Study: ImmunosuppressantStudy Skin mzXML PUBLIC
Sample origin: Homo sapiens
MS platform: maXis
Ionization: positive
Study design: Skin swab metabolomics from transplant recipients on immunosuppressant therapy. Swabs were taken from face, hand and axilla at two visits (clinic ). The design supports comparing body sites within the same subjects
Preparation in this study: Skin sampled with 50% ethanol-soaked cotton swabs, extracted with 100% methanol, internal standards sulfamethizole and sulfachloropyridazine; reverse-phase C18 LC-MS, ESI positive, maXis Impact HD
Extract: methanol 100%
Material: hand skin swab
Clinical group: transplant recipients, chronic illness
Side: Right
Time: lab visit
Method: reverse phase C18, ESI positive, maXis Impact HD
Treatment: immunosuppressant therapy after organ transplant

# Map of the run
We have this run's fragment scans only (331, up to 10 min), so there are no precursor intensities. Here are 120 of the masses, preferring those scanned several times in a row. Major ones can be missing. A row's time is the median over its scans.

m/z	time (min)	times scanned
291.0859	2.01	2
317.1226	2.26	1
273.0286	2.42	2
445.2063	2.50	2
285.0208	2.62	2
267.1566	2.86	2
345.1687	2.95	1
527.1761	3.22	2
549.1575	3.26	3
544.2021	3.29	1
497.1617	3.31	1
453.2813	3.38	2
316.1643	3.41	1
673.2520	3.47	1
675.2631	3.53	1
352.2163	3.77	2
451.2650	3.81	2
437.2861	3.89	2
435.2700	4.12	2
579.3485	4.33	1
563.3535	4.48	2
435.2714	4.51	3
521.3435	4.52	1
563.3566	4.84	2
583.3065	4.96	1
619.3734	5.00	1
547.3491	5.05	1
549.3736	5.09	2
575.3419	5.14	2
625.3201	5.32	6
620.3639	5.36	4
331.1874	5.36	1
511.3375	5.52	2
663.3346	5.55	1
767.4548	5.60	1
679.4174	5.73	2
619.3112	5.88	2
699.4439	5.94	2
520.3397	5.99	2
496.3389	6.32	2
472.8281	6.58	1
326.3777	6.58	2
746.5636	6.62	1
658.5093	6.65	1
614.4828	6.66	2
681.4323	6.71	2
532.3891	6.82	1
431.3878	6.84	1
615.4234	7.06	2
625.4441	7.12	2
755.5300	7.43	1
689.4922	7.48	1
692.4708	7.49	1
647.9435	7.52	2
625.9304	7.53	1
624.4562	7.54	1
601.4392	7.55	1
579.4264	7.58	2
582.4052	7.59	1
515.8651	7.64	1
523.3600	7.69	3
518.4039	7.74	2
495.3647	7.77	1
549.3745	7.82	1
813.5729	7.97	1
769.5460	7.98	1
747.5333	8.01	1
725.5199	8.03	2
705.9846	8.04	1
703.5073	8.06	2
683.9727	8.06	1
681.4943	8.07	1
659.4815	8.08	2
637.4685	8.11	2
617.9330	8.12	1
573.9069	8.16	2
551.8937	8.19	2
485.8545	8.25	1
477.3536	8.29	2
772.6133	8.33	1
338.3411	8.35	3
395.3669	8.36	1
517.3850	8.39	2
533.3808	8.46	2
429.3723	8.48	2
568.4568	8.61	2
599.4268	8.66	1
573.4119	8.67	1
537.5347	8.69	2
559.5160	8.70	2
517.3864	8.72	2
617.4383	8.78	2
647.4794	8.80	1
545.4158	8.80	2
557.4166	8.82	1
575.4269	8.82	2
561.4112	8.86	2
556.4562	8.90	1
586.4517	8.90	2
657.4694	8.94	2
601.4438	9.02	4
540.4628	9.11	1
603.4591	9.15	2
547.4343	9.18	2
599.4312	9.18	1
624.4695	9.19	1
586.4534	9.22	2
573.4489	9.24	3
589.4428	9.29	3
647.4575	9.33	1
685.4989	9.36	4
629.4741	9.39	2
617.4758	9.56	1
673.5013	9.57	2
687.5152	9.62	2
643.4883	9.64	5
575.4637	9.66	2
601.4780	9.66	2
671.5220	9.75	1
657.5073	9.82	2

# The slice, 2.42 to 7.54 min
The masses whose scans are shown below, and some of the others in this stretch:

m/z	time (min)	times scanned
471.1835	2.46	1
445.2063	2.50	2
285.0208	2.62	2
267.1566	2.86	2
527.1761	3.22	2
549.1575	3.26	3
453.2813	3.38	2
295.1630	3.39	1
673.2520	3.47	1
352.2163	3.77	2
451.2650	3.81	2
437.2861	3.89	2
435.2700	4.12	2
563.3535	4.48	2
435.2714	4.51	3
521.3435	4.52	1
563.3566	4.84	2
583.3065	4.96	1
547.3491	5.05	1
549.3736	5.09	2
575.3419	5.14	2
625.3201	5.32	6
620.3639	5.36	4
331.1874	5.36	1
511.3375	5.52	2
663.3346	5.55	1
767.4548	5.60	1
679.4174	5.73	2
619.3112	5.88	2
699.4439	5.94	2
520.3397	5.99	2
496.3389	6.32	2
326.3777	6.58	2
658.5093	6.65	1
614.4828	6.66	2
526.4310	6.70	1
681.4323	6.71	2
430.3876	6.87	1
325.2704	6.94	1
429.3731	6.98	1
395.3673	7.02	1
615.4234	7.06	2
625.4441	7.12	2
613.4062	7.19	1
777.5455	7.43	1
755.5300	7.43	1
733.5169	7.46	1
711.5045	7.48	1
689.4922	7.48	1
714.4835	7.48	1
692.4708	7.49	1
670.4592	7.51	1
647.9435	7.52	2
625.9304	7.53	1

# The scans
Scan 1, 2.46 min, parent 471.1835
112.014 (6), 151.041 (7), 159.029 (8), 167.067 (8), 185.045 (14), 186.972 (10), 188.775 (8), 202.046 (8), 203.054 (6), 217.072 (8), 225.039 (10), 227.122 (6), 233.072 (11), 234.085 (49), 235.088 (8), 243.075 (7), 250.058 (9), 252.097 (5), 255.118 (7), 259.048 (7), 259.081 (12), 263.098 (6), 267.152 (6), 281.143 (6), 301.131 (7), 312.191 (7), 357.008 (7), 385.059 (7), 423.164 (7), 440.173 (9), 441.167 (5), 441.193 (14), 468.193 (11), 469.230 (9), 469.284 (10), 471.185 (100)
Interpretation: Ion formula probably C20H32NaO11+. This spectrum alone may not be enough to confirm it.

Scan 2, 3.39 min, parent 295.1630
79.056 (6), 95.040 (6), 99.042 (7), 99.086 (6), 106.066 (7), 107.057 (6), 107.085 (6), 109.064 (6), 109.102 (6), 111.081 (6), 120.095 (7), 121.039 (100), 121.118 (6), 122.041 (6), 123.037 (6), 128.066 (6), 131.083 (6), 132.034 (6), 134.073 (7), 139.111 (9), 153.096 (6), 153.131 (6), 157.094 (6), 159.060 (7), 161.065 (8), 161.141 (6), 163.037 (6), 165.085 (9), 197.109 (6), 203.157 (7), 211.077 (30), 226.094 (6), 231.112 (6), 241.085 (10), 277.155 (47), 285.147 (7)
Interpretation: Likely formula C15H22N2O4 ([M+H]+, ion C15H23N2O4+). A better scan would help confirm this.

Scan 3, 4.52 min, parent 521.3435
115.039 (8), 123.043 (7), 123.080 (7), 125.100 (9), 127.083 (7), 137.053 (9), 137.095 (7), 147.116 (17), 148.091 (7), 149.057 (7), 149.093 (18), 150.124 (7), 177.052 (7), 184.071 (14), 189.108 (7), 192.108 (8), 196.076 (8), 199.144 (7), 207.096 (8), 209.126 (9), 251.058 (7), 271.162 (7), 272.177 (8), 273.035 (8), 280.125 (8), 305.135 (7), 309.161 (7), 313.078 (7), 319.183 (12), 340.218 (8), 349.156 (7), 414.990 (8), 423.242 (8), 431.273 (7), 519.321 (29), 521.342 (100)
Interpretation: Small ions: 147.116 C11H15+, 115.039 C5H7O3+.

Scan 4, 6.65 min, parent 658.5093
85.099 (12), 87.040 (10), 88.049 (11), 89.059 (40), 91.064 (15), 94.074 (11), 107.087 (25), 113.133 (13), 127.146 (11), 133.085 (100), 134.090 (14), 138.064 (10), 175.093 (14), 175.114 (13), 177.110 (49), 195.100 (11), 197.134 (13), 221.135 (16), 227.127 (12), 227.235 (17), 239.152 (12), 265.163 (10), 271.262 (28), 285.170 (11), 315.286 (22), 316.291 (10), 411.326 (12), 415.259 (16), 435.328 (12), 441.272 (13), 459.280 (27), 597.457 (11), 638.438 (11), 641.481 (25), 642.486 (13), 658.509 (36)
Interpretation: Ion formula probably C33H72NO11+. A better scan would help confirm this.

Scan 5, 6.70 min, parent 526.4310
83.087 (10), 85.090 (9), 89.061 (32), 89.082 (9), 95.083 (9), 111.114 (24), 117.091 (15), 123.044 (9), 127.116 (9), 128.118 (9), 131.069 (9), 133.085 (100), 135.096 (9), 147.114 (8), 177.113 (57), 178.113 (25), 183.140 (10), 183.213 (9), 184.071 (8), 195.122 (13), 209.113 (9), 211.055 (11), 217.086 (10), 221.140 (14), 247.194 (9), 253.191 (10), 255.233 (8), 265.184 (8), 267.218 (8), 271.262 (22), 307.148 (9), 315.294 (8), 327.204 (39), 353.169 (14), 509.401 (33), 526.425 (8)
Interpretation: Ion formula probably C27H60NO8+. A better scan would help confirm this.

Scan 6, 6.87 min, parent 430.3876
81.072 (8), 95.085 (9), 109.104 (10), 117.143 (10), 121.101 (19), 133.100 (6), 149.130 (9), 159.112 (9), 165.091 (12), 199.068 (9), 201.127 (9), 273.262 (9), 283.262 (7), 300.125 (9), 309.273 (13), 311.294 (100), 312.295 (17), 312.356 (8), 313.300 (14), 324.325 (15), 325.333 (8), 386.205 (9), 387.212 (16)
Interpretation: Ion formula probably C25H52NO4+. A better scan would help confirm this.

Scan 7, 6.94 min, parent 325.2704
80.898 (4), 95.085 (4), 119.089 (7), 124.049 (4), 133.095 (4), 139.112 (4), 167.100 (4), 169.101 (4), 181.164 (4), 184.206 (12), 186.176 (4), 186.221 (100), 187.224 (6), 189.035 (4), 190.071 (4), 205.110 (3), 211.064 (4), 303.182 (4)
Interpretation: No confident match or formula.

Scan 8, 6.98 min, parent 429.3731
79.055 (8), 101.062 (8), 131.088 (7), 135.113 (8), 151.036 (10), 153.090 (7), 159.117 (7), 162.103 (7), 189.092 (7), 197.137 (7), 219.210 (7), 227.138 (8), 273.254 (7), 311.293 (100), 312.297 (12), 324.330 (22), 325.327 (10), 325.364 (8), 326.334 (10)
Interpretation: Ion formula probably C29H49O2+.

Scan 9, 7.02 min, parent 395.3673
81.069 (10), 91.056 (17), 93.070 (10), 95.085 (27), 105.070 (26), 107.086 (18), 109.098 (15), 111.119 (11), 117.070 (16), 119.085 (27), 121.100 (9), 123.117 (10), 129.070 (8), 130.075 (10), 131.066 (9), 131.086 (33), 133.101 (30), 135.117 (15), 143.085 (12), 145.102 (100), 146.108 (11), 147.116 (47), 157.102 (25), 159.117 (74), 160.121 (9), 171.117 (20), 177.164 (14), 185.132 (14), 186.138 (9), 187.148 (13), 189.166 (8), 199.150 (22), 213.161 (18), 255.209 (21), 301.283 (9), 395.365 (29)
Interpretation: Assigned ions: 159.117 C12H15+, 145.102 C11H13+. Ion formula probably C29H47+.
Structure candidates, most likely first:
- Ikshusterol, CCC(CCC(C)C1CCC2C3C(O)C=C4CC(O)CCC4(C)C3CCC12C)C(C)C as [M+H-2H2O]+ (0.19)
- Stigmast-4-ene-3,6-diol, CCC(CCC(C)C1CCC2C3CC(O)C4=CC(O)CCC4(C)C3CCC12C)C(C)C as [M+H-2H2O]+ (0.04)
- CCC(CCC(C)C1CCC2C3C=CC4=CC=CCC4(C)C3CCC12C)C(C)C as [M+H]+ (0.04)
- other (0.73)

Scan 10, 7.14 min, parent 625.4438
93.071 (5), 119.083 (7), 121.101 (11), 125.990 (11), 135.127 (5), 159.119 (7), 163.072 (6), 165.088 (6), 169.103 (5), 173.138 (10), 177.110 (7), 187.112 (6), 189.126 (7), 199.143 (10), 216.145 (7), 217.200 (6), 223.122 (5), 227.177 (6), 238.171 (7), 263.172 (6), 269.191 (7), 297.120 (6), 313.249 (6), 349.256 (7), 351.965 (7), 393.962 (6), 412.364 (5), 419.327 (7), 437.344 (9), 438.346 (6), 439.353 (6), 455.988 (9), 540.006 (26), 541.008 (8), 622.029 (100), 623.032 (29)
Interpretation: Small ions: 121.101 C9H13+, 93.071 C7H9+.

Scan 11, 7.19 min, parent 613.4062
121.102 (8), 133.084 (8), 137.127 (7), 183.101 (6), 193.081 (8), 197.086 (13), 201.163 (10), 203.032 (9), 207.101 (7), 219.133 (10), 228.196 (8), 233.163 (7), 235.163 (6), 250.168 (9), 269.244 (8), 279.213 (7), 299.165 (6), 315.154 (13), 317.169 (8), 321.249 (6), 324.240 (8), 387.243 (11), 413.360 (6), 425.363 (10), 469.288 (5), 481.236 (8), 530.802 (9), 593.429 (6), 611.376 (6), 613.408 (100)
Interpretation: Ion formula C35H58NaO7+; adduct and structure open. This ion alone may not settle the call.

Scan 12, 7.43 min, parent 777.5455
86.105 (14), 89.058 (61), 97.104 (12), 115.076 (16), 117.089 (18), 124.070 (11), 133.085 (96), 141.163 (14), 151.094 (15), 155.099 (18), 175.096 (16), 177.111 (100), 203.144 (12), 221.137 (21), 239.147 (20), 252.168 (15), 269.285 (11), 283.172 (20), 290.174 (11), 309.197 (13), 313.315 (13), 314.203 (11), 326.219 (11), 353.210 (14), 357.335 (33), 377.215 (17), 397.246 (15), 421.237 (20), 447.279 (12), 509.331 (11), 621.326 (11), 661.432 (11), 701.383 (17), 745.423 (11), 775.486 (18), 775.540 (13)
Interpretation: Small ions: 141.163 C10H21+, 115.076 C6H11O2+.

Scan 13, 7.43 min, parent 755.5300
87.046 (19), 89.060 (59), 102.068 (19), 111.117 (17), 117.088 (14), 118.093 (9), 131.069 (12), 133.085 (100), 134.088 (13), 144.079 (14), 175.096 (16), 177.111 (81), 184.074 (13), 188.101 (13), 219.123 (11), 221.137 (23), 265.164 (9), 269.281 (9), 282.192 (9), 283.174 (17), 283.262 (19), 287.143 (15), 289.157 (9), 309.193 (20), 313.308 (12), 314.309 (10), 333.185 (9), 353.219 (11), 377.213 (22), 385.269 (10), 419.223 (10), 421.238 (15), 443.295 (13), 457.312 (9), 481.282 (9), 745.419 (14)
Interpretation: Small ions: 111.117 C8H15+, 89.060 C4H9O2+. Often a marker: 89.060 (polyethylene glycol unit); isomers are possible.

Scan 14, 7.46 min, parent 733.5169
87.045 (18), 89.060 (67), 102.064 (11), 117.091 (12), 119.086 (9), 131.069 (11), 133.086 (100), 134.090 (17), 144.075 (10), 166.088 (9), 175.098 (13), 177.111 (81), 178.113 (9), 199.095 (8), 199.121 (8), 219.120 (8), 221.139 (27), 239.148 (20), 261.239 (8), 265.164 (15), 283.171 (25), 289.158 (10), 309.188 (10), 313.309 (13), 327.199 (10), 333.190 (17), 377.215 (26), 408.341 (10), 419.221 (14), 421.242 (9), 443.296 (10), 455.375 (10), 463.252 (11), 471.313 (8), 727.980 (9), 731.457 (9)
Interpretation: Small ions: 119.086 C9H11+, 89.060 C4H9O2+, 87.045 C4H7O2+. Often a marker: 89.060 (polyethylene glycol unit); isomers are possible.

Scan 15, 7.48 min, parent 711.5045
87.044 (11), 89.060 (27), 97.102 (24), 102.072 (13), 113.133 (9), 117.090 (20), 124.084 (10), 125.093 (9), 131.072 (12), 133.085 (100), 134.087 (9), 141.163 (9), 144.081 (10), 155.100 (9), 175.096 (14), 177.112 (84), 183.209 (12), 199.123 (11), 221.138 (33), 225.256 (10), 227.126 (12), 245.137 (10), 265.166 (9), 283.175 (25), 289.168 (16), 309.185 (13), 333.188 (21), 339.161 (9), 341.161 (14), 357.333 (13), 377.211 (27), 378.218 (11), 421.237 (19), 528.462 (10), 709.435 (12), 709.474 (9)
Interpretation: Small ions: 144.081 C10H10N+, 141.163 C10H21+, 97.102 C7H13+, 89.060 C4H9O2+, 87.044 C4H7O2+. Often a marker: 89.060 (polyethylene glycol unit); isomers are possible.

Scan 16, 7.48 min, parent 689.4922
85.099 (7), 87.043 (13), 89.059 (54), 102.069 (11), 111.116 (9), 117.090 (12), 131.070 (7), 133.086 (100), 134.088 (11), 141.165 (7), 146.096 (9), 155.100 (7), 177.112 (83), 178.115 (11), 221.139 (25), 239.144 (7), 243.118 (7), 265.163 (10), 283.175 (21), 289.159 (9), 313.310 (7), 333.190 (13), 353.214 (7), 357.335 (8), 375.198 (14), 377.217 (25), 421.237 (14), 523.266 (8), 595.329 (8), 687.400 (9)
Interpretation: Ion formula probably C39H70NaO8+. This spectrum alone may not be enough to confirm it.

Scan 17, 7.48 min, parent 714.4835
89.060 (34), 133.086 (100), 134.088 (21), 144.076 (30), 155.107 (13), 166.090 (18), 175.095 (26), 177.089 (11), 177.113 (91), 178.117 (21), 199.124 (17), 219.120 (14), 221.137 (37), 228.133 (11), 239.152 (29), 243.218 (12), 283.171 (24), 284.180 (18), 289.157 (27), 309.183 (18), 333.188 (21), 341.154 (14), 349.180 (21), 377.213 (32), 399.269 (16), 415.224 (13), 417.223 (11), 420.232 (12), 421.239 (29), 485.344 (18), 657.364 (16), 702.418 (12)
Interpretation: Small ions: 144.076 C5H10N3O2+, 89.060 C4H9O2+. Often a marker: 89.060 (polyethylene glycol unit); isomers are possible.

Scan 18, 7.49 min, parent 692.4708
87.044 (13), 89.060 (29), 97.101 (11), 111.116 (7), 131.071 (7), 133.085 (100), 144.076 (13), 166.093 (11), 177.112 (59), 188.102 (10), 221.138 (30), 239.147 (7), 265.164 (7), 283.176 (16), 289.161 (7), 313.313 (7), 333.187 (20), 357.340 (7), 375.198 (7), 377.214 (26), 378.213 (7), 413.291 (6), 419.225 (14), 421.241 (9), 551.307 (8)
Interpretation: Small ions: 144.076 C5H10N3O2+, 131.071 C6H11O3+, 97.101 C7H13+, 89.060 C4H9O2+, 87.044 C4H7O2+. Often a marker: 89.060 (polyethylene glycol unit); isomers are possible.

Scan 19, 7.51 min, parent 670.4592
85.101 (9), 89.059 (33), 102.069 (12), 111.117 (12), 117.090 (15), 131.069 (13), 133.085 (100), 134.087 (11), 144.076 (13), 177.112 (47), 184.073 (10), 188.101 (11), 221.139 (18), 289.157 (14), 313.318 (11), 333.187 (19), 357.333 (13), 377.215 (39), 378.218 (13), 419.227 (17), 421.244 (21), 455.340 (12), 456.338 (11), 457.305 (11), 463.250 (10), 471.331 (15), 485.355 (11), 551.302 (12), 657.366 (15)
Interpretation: Small ions: 144.076 C5H10N3O2+, 111.117 C8H15+, 89.059 C4H9O2+, 85.101 C6H13+. Often a marker: 89.059 (polyethylene glycol unit); isomers are possible.

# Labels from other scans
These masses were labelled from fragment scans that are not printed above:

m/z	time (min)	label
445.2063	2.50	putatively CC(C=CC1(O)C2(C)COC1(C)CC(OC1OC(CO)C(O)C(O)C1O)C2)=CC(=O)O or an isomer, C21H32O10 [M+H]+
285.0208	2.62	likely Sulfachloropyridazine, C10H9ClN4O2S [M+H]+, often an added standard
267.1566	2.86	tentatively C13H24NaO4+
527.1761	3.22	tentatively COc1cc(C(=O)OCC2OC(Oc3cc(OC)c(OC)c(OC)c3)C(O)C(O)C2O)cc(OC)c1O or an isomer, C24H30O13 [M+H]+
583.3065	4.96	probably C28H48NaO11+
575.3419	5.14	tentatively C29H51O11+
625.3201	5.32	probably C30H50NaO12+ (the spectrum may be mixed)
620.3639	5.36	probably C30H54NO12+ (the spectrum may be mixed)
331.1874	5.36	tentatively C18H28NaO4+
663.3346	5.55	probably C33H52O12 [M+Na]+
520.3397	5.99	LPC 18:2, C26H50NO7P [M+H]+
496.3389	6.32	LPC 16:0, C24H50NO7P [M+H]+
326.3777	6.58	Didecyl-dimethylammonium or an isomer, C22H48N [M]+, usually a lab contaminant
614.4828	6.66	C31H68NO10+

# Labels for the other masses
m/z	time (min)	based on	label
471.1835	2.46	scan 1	tentatively C20H32NaO11+
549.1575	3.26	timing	probably [M+Na]+ of the molecule that gives 527.1761 (C24H30O13)
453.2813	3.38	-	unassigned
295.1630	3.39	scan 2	probably C15H22N2O4 [M+H]+
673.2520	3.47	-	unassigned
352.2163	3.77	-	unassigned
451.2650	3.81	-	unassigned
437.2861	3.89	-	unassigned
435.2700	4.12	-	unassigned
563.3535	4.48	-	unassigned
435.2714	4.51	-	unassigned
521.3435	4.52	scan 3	unassigned
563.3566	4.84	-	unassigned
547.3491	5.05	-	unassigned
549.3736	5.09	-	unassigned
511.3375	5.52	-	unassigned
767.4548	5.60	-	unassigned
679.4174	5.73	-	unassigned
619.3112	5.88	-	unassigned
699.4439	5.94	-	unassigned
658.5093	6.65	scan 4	tentatively C33H72NO11+
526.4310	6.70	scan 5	tentatively C27H60NO8+
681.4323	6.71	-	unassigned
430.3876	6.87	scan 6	tentatively C25H52NO4+
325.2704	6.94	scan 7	unassigned
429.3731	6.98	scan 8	tentatively C29H49O2+
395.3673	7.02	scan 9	tentatively C29H47+
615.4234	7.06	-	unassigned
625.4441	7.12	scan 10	unassigned
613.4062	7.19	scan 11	probably C35H58NaO7+
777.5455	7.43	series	probably an ethoxylated polymer, one of a series with steps of C2H4O
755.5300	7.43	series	probably an ethoxylated polymer, one of a series with steps of C2H4O
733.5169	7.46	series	probably an ethoxylated polymer, one of a series with steps of C2H4O
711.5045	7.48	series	probably an ethoxylated polymer, one of a series with steps of C2H4O
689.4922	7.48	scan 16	tentatively C39H70NaO8+, in a PEG-type series, so probably a contaminant
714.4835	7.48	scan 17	unassigned
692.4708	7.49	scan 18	unassigned
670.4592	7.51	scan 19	unassigned
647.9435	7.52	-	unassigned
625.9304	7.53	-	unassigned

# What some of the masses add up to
- At 3.22 min, 2 masses probably come from one molecule, tentatively COc1cc(C(=O)OCC2OC(Oc3cc(OC)c(OC)c(OC)c3)C(O)C(O)C2O)cc(OC)c1O or an isomer (C24H30O13): 527.1761 [M+H]+ and 549.1575 [M+Na]+.